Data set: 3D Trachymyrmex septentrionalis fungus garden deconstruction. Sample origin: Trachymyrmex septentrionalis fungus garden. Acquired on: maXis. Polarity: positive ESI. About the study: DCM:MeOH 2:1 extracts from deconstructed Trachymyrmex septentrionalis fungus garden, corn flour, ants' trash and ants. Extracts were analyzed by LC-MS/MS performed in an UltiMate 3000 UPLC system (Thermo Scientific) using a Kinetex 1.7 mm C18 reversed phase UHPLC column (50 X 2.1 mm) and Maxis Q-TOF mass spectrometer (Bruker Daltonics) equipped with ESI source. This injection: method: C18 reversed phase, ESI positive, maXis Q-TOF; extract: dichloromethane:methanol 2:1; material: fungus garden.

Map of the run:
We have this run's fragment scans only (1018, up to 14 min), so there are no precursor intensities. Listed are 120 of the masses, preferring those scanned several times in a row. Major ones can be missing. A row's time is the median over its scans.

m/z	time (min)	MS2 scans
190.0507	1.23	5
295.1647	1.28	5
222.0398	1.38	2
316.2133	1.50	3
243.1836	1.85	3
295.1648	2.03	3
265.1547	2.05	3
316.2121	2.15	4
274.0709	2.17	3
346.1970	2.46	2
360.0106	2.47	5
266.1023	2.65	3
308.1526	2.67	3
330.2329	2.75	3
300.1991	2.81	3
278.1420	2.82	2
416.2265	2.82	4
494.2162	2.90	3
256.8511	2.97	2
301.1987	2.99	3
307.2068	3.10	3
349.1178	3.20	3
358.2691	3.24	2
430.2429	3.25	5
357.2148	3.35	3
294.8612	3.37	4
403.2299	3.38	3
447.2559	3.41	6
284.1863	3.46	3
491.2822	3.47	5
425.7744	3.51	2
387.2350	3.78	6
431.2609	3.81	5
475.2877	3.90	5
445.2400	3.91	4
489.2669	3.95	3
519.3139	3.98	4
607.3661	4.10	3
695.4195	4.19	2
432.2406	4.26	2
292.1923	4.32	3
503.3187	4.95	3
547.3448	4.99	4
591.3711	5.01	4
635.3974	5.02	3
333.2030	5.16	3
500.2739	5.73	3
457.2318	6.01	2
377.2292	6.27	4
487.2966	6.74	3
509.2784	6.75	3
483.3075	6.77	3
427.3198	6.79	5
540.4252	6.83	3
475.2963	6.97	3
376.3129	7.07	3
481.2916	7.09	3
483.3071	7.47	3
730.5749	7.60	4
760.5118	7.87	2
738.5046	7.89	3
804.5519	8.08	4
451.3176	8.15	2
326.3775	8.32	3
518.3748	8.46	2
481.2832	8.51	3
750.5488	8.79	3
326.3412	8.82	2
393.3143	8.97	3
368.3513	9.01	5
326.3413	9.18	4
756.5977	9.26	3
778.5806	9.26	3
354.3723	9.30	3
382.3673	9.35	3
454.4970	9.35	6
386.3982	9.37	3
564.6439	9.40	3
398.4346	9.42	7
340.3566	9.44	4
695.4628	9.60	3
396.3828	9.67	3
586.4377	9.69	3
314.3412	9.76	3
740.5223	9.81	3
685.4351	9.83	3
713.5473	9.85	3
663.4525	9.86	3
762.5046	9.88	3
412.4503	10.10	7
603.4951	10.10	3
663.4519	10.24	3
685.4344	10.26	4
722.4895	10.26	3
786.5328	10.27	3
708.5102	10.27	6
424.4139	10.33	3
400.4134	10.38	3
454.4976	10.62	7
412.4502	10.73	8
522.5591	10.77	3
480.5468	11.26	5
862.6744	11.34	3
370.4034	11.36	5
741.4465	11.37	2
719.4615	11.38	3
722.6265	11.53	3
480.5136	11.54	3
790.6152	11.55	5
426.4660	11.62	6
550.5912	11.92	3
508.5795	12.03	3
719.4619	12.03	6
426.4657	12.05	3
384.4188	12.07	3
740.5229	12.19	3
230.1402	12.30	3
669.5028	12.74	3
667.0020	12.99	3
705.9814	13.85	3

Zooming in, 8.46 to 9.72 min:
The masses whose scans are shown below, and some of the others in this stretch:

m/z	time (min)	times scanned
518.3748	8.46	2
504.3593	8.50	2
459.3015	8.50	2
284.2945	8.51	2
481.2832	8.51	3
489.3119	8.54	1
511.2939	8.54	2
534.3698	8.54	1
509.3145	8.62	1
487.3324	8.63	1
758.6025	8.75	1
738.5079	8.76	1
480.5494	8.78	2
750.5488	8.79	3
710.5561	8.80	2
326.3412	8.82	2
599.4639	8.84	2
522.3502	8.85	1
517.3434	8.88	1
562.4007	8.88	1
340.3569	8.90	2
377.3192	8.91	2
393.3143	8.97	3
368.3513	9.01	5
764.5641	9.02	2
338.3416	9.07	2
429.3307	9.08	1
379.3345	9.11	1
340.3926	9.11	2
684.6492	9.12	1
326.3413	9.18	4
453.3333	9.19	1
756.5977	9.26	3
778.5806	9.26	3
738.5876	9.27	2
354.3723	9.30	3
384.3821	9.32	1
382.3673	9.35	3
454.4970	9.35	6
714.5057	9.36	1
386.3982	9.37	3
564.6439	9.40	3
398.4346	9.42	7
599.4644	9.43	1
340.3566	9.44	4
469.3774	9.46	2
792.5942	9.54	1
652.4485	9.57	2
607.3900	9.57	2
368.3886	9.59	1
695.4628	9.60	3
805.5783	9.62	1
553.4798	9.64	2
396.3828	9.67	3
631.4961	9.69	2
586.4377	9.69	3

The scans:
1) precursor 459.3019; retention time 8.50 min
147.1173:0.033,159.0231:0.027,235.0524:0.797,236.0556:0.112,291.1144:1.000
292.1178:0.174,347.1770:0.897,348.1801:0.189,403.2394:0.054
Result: C28H44O3P+; most likely C28H43O3P as [M+H]+. No structure assigned. Estimated probability 0.91. Class: Benzene and substituted derivatives.
Peaks: 235.0524 = C12H12O3P+; 291.1144 = C16H20O3P+ (loss of C12H24); 347.1770 = C20H28O3P+ (loss of C8H16); 403.2394 = C24H36O3P+ (loss of C4H8)
Structure candidates for C28H43O3P [M+H]+, most likely first: bis(2,4-ditert-butylphenyl) hydrogen phosphite, CC(C)(C)c1ccc(OP(O)Oc2ccc(C(C)(C)C)cc2C(C)(C)C)c(C(C)(C)C)c1 (0.49); bis(3,5-ditert-butylphenyl) hydrogen phosphite, CC(C)(C)c1cc(OP(O)Oc2cc(C(C)(C)C)cc(C(C)(C)C)c2)cc(C(C)(C)C)c1 (0.03); bis(3,4-ditert-butylphenyl) hydrogen phosphite, CC(C)(C)c1ccc(OP(O)Oc2ccc(C(C)(C)C)c(C(C)(C)C)c2)cc1C(C)(C)C (0.03); none of these (0.45)

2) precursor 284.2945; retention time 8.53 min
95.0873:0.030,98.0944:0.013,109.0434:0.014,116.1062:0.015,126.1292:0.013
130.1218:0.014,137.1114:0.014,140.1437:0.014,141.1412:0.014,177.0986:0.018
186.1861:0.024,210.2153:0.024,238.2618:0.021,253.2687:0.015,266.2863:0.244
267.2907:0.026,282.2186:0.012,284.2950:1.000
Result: C18H38NO+; most likely C18H37NO as [M+H]+. No structure assigned. Estimated probability 0.91.
Peaks: 126.1292 = C8H16N+ (loss of C10H22O); 140.1437 = C9H18N+ (loss of C9H20O); 186.1861 = C11H24NO+ (loss of C7H14); 266.2863 = C18H36N+ (loss of H2O); 284.2950 = C18H38NO+ precursor

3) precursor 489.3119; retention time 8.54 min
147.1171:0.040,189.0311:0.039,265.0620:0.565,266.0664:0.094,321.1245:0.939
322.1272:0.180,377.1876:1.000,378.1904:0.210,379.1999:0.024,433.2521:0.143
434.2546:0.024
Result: C29H46O4P+; most likely C29H45O4P as [M+H]+. No structure assigned. Estimated probability 0.96. Class: Organic phosphoric acids and derivatives.
Peaks: 265.0620 = C13H14O4P+; 321.1245 = C17H22O4P+ (loss of C12H24); 377.1876 = C21H30O4P+ (loss of C8H16); 433.2521 = C25H38O4P+ (loss of C4H8)

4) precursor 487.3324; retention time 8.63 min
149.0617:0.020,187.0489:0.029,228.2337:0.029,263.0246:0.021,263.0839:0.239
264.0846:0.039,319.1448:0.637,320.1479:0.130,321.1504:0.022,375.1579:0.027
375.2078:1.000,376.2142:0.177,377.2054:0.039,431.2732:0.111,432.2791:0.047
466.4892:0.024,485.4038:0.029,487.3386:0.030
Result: C30H48O3P+; most likely C30H47O3P as [M+H]+. No structure assigned. Estimated probability 0.94. Class: Benzene and substituted derivatives.
Peaks: 263.0839 = C14H16O3P+; 319.1448 = C18H24O3P+ (loss of C12H24); 375.2078 = C22H32O3P+ (loss of C8H16); 431.2732 = C26H40O3P+ (loss of C4H8); 487.3386 = C30H48O3P+ precursor
Structure candidates for C30H47O3P [M+H]+, most likely first: CCP(=O)(Oc1ccc(C(C)(C)C)cc1C(C)(C)C)Oc1ccc(C(C)(C)C)cc1C(C)(C)C (in silico) (0.08); bis(2,4-ditert-butyl-6-methylphenyl) hydrogen phosphite, Cc1cc(C(C)(C)C)cc(C(C)(C)C)c1OP(O)Oc1c(C)cc(C(C)(C)C)cc1C(C)(C)C (0.06); bis(2,4-ditert-butylphenyl) ethyl phosphite, CCOP(Oc1ccc(C(C)(C)C)cc1C(C)(C)C)Oc1ccc(C(C)(C)C)cc1C(C)(C)C (0.04); bis(2,6-ditert-butyl-4-methylphenyl) hydrogen phosphite, Cc1cc(C(C)(C)C)c(OP(O)Oc2c(C(C)(C)C)cc(C)cc2C(C)(C)C)c(C(C)(C)C)c1 (0.04); none of these (0.78)

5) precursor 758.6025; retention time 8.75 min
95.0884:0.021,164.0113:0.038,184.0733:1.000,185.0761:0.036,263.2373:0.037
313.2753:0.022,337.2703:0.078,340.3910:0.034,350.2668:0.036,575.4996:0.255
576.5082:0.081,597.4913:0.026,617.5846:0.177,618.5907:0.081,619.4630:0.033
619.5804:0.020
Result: Composition C43H85NO7P+; not identified further. Estimated probability 0.99. Class: Glycerophospholipids.
Peaks: 184.0733 = C5H15NO4P+

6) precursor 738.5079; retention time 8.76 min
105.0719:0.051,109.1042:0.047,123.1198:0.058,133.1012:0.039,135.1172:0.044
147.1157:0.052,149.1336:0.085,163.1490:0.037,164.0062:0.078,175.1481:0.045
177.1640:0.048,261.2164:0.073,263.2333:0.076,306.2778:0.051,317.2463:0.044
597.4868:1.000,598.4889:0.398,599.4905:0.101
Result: phosphatidylethanolamine; PE 36:5; C41H72NO8P; [M+H]+.
Peaks: 135.1172 = C10H15+; 149.1336 = C11H17+; 175.1481 = C13H19+; 177.1640 = C13H21+

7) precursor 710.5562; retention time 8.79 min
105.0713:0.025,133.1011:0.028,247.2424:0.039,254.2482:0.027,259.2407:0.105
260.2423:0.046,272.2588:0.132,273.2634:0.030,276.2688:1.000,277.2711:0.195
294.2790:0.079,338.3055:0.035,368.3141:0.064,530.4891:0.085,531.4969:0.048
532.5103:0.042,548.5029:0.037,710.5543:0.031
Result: Composition C41H76NO8+; not identified further. Estimated probability 0.99. Class: Sphingolipids.
Peaks: 272.2588 = C16H34NO2+; 276.2688 = C19H34N+; 294.2790 = C19H36NO+; 532.5103 = C35H66NO2+ (loss of C6H10O6); 710.5543 = C41H76NO8+ precursor

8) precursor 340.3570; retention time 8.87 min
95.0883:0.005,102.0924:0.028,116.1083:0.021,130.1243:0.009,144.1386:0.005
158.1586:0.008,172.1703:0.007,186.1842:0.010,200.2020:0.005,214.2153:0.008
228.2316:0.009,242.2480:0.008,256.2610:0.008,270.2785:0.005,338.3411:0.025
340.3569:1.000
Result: C22H46NO+; most likely C22H45NO as [M+H]+. No structure assigned. Estimated probability 0.99. Class: Fatty Acyls.
Peaks: 102.0924 = C5H12NO+; 116.1083 = C6H14NO+; 144.1386 = C8H18NO+ (loss of C14H28); 172.1703 = C10H22NO+ (loss of C12H24); 200.2020 = C12H26NO+ (loss of C10H20); 228.2316 = C14H30NO+ (loss of C8H16); 242.2480 = C15H32NO+ (loss of C7H14); 270.2785 = C17H36NO+ (loss of C5H10); 340.3569 = C22H46NO+ precursor
Structure candidates for C22H45NO [M+H]+, most likely first: N,N-dimethylicosanamide, CCCCCCCCCCCCCCCCCCCC(=O)N(C)C (0.23); none of these (0.77)

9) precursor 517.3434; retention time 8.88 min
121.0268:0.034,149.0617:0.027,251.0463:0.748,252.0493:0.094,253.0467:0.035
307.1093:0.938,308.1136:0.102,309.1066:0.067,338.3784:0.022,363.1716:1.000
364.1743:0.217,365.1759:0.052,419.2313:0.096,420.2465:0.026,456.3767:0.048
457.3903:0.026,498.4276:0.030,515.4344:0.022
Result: C31H50O4P+; most likely C31H49O4P as [M+H]+. No structure assigned. Estimated probability 0.93. Class: Organic phosphoric acids and derivatives.
Peaks: 251.0463 = C12H12O4P+; 307.1093 = C16H20O4P+; 363.1716 = C20H28O4P+ (loss of C11H22)
Structure candidates for C31H49O4P [M+H]+, most likely first: CC(C)OP(=O)(Oc1ccc(C(C)(C)C)cc1C(C)(C)C)Oc1ccc(C(C)(C)C)cc1C(C)(C)C (in silico) (0.14); CCCOP(=O)(Oc1ccc(C(C)(C)C)cc1C(C)(C)C)Oc1ccc(C(C)(C)C)cc1C(C)(C)C (in silico) (0.06); none of these (0.80)

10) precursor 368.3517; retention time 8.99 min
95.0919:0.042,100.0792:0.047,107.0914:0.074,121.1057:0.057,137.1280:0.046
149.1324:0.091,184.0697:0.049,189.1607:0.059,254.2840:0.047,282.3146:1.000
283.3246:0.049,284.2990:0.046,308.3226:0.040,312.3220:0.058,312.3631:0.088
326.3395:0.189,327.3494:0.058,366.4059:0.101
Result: Composition C23H46NO2+; not identified further. Estimated probability 0.96.
Peaks: 149.1324 = C11H17+; 254.2840 = C17H36N+ (loss of C6H10O2); 282.3146 = C19H40N+ (loss of C4H6O2); 312.3631 = C21H46N+ (loss of C2O2)

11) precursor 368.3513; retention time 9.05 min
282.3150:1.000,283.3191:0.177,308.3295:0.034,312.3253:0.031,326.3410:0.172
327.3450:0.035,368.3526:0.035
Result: Composition C23H46NO2+; not identified further. Estimated probability 0.99.
Peaks: 282.3150 = C19H40N+ (loss of C4H6O2); 326.3410 = C21H44NO+ (loss of C2H2O); 368.3526 = C23H46NO2+ precursor

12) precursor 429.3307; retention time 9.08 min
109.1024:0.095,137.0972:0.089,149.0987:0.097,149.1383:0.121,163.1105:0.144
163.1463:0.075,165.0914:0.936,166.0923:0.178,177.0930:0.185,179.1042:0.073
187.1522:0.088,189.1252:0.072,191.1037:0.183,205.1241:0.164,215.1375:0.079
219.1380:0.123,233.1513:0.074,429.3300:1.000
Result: Fragments with one fitting formula: 137.0972 C9H13O+, 109.1024 C8H13+.

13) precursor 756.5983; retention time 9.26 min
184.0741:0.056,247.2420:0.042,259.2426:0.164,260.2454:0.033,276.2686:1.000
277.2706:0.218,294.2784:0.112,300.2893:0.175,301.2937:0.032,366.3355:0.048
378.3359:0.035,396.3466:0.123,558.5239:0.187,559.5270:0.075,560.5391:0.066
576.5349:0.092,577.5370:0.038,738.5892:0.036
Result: C43H82NO9+; most likely C43H81NO9 as [M+H]+. No structure assigned. Estimated probability 1.00. Class: Sphingolipids.
Peaks: 247.2420 = C18H31+; 259.2426 = C19H31+; 276.2686 = C19H34N+; 294.2784 = C19H36NO+; 300.2893 = C18H38NO2+; 366.3355 = C23H44NO2+; 396.3466 = C24H46NO3+; 560.5391 = C37H70NO2+ (loss of C6H12O7); 576.5349 = C37H70NO3+ (loss of C6H12O6)

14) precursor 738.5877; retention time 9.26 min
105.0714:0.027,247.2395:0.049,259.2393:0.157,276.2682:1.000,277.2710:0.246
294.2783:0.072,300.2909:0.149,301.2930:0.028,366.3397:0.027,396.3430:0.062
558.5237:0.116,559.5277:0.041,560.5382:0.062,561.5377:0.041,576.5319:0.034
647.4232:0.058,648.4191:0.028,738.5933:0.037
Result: Appears at about the same time as scan 13, and the two masses fit one molecule, C43H81NO9, as [M+H]+ there and [M+H-H2O]+ here. The ion is then C43H80NO8+.
Peaks: 276.2682 = C19H34N+; 294.2783 = C19H36NO+; 300.2909 = C18H38NO2+; 560.5382 = C37H70NO2+ (loss of C6H10O6); 561.5377 = C41H69+; 738.5933 = C43H80NO8+ precursor

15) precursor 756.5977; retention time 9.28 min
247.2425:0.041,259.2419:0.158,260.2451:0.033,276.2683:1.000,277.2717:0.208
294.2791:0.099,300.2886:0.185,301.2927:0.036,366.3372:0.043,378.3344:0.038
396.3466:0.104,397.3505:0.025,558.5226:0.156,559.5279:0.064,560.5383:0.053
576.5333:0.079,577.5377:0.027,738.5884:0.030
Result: C43H82NO9+; most likely C43H81NO9 as [M+H]+. No structure assigned. Estimated probability 1.00. Class: Sphingolipids.
Peaks: 247.2425 = C18H31+; 259.2419 = C19H31+; 276.2683 = C19H34N+; 294.2791 = C19H36NO+; 366.3372 = C23H44NO2+; 396.3466 = C24H46NO3+; 560.5383 = C37H70NO2+ (loss of C6H12O7); 576.5333 = C37H70NO3+ (loss of C6H12O6)

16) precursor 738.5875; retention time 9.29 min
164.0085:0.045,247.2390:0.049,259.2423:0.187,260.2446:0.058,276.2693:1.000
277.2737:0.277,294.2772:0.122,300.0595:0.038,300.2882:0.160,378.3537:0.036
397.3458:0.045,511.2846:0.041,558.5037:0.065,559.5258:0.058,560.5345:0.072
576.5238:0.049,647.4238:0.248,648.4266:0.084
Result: Appears at about the same time as scan 13, and the two masses fit one molecule, C43H81NO9, as [M+H]+ there and [M+H-H2O]+ here. That would make the ion C43H80NO8+.
Peaks: 259.2423 = C19H31+; 276.2693 = C19H34N+; 397.3458 = C28H45O+; 558.5037 = C40H64N+; 559.5258 = C41H67+; 576.5238 = C33H70NO6+ (loss of C10H10O2)

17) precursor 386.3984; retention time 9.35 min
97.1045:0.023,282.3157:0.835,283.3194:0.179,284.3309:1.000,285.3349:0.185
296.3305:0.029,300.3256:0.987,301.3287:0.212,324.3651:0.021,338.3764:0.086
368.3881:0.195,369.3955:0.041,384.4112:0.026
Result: C24H52NO2+; most likely C24H51NO2 as [M+H]+. No structure assigned. Estimated probability 0.72.
Peaks: 282.3157 = C19H40N+ (loss of C5H12O2); 284.3309 = C19H42N+ (loss of C5H10O2); 300.3256 = C19H42NO+ (loss of C5H10O); 368.3881 = C24H50NO+ (loss of H2O)

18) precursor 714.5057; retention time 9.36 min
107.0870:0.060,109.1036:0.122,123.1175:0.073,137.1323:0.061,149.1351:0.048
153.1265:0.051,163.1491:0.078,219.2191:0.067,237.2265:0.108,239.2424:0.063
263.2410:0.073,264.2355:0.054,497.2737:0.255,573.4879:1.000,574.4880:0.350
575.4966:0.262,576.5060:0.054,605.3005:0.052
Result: Lipid: PE 34:3 (C39H72NO8P, [M+H]+).
Peaks: 107.0870 = C8H11+; 123.1175 = C9H15+; 137.1323 = C10H17+; 163.1491 = C12H19+; 573.4879 = C37H65O4+ (loss of C2H8NO4P); 574.4880 = C36H64NO4+ (loss of C3H9O4P)

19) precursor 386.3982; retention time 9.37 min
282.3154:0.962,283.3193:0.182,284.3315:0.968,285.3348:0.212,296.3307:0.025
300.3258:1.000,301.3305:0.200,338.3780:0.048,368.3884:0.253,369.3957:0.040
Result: C24H52NO2+; most likely C24H51NO2 as [M+H]+. No structure assigned. Estimated probability 0.72.
Peaks: 282.3154 = C19H40N+ (loss of C5H12O2); 284.3315 = C19H42N+ (loss of C5H10O2); 300.3258 = C19H42NO+ (loss of C5H10O); 338.3780 = C23H48N+ (loss of CH4O2); 368.3884 = C24H50NO+ (loss of H2O)

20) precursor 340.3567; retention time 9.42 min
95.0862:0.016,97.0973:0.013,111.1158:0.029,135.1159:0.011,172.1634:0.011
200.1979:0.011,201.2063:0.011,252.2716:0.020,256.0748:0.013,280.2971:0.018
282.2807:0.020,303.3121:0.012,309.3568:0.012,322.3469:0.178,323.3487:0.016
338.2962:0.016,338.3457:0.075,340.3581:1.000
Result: Composition C22H46NO+; not identified further. Estimated probability 0.92.
Peaks: 95.0862 = C7H11+; 282.2807 = C18H36NO+ (loss of C4H10); 322.3469 = C22H44N+ (loss of H2O); 340.3581 = C22H46NO+ precursor

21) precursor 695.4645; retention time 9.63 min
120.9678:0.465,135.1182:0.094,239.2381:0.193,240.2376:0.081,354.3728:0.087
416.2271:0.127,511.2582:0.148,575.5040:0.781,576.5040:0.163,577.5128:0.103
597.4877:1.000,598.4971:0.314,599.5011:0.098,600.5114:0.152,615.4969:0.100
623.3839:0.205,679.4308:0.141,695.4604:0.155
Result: Probably PA 36:5, C39H67O8P, as [M+H]+. Estimated probability 0.75.
Peaks: 135.1182 = C10H15+; 239.2381 = C16H31O+; 575.5040 = C37H67O4+ (loss of C2HO4P); 597.4877 = C39H65O4+ (loss of H3PO4); 598.4971 = C39H66O4+•; 600.5114 = C39H68O4+•; 615.4969 = C39H67O5+ (loss of HPO3); 695.4604 = C39H68O8P+ precursor

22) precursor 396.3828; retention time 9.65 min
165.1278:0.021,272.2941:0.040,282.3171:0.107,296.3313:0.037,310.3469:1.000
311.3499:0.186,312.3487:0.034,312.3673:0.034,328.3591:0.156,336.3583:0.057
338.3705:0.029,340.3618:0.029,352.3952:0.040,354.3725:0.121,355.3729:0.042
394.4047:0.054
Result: Ion formula probably C25H50NO2+. Estimated probability 0.64.
Peaks: 272.2941 = C17H38NO+ (loss of C8H12O); 282.3171 = C19H40N+ (loss of C6H10O2); 310.3469 = C21H44N+ (loss of C4H6O2); 328.3591 = C21H46NO+ (loss of C4H4O); 352.3952 = C24H50N+ (loss of CO2); 354.3725 = C23H48NO+ (loss of C2H2O)

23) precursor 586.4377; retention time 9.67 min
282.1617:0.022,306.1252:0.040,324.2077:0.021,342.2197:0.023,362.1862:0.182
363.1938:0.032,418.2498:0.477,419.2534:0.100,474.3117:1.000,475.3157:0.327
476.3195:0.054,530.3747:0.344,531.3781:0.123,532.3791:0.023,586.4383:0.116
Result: C36H61NO3P+; most likely C36H60NO3P as [M+H]+. No structure assigned. Estimated probability 0.83. Class: Benzene and substituted derivatives.
Peaks: 306.1252 = C16H21NO3P+; 418.2498 = C24H37NO3P+ (loss of C12H24); 474.3117 = C28H45NO3P+ (loss of C8H16); 530.3747 = C32H53NO3P+ (loss of C4H8); 586.4383 = C36H61NO3P+ precursor
Structure candidates for C36H60NO3P [M+H]+, most likely first: CCCCN(CCCC)P(=O)(Oc1ccc(C(C)(C)C)cc1C(C)(C)C)Oc1ccc(C(C)(C)C)cc1C(C)(C)C (in silico) (0.11); CC(C)(C)c1cc(C(C)(C)C)c(OP(N)(=O)Oc2c(C(C)(C)C)cc(C(C)(C)C)cc2C(C)(C)C)c(C(C)(C)C)c1 (in silico) (0.03); none of these (0.86)

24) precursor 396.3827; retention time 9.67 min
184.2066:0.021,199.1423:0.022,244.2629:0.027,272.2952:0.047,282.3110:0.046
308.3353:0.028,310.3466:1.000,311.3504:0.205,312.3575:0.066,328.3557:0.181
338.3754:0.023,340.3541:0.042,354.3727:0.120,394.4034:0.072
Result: Ion formula probably C25H50NO2+. A better scan would help confirm this. Estimated probability 0.82.
Peaks: 272.2952 = C17H38NO+ (loss of C8H12O); 310.3466 = C21H44N+ (loss of C4H6O2); 354.3727 = C23H48NO+ (loss of C2H2O)

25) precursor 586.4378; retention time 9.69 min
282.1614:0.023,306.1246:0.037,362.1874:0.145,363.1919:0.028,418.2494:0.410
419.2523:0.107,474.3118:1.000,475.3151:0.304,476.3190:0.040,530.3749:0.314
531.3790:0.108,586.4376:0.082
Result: C36H61NO3P+; most likely C36H60NO3P as [M+H]+. No structure assigned. Estimated probability 0.83. Class: Benzene and substituted derivatives.
Peaks: 362.1874 = C20H29NO3P+; 418.2494 = C24H37NO3P+ (loss of C12H24); 474.3118 = C28H45NO3P+ (loss of C8H16); 530.3749 = C32H53NO3P+ (loss of C4H8); 586.4376 = C36H61NO3P+ precursor
Structure candidates for C36H60NO3P [M+H]+, most likely first: CCCCN(CCCC)P(=O)(Oc1ccc(C(C)(C)C)cc1C(C)(C)C)Oc1ccc(C(C)(C)C)cc1C(C)(C)C (in silico) (0.11); CC(C)(C)c1cc(C(C)(C)C)c(OP(N)(=O)Oc2c(C(C)(C)C)cc(C(C)(C)C)cc2C(C)(C)C)c(C(C)(C)C)c1 (in silico) (0.03); none of these (0.86)

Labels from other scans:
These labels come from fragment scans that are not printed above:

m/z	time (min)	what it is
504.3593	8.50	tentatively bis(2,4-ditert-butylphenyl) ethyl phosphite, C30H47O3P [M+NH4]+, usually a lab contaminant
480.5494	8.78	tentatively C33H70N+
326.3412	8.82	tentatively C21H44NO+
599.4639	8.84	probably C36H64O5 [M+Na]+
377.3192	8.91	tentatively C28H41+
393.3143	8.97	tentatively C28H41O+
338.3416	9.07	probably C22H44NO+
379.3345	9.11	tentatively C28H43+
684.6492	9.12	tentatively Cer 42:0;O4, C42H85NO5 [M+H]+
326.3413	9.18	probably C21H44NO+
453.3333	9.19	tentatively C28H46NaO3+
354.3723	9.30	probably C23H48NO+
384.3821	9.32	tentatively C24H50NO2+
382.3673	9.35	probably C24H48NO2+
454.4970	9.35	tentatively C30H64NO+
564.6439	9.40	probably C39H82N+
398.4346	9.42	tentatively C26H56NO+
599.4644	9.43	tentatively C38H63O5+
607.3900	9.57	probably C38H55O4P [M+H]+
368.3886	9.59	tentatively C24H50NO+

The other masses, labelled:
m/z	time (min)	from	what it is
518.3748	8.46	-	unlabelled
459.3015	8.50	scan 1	probably C28H43O3P [M+H]+
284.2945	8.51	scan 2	probably C18H37NO [M+H]+
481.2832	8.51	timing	probably [M+Na]+ of the molecule that gives 459.3015 (C28H43O3P)
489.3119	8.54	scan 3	probably C29H45O4P [M+H]+
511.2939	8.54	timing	probably [M+Na]+ of the molecule that gives 489.3119 (C29H45O4P)
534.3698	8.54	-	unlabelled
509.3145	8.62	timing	probably [M+Na]+ of the molecule that gives 487.3324 (C30H47O3P)
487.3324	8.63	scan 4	probably C30H47O3P [M+H]+
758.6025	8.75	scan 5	C43H85NO7P+
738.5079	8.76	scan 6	PE 36:5, C41H72NO8P [M+H]+
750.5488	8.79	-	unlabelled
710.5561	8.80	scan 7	C41H76NO8+
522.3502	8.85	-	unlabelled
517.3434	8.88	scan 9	probably C31H49O4P [M+H]+
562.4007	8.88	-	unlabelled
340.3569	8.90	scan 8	probably C22H45NO [M+H]+
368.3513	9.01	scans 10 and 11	C23H46NO2+
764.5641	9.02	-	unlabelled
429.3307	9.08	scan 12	unlabelled
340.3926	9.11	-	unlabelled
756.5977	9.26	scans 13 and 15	probably C43H81NO9 [M+H]+
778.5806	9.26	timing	probably [M+Na]+ of the molecule that gives 756.5977 (C43H81NO9)
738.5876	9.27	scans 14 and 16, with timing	probably [M+H-H2O]+ of the molecule that gives 756.5977 (C43H81NO9)
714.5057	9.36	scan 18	PE 34:3, C39H72NO8P [M+H]+
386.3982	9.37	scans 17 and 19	probably C24H51NO2 [M+H]+
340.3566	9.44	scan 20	C22H46NO+
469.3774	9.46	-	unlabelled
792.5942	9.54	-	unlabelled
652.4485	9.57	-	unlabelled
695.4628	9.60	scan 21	likely PA 36:5, C39H67O8P [M+H]+
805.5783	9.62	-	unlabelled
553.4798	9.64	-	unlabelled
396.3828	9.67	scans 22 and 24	tentatively C25H50NO2+
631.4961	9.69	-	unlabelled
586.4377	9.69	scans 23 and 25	probably C36H60NO3P [M+H]+

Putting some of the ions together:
- At 8.50 min, 2 masses probably come from one molecule, C28H43O3P: 459.3015 [M+H]+ and 481.2832 [M+Na]+.
- At 8.54 min, 2 masses probably come from one molecule, C29H45O4P: 489.3119 [M+H]+ and 511.2939 [M+Na]+.
- At 8.63 min, 2 masses probably come from one molecule, C30H47O3P: 487.3324 [M+H]+ and 509.3145 [M+Na]+.
- At 9.26 min, 3 masses probably come from one molecule, C43H81NO9: 756.5977 [M+H]+, 778.5806 [M+Na]+ and 738.5876 [M+H-H2O]+.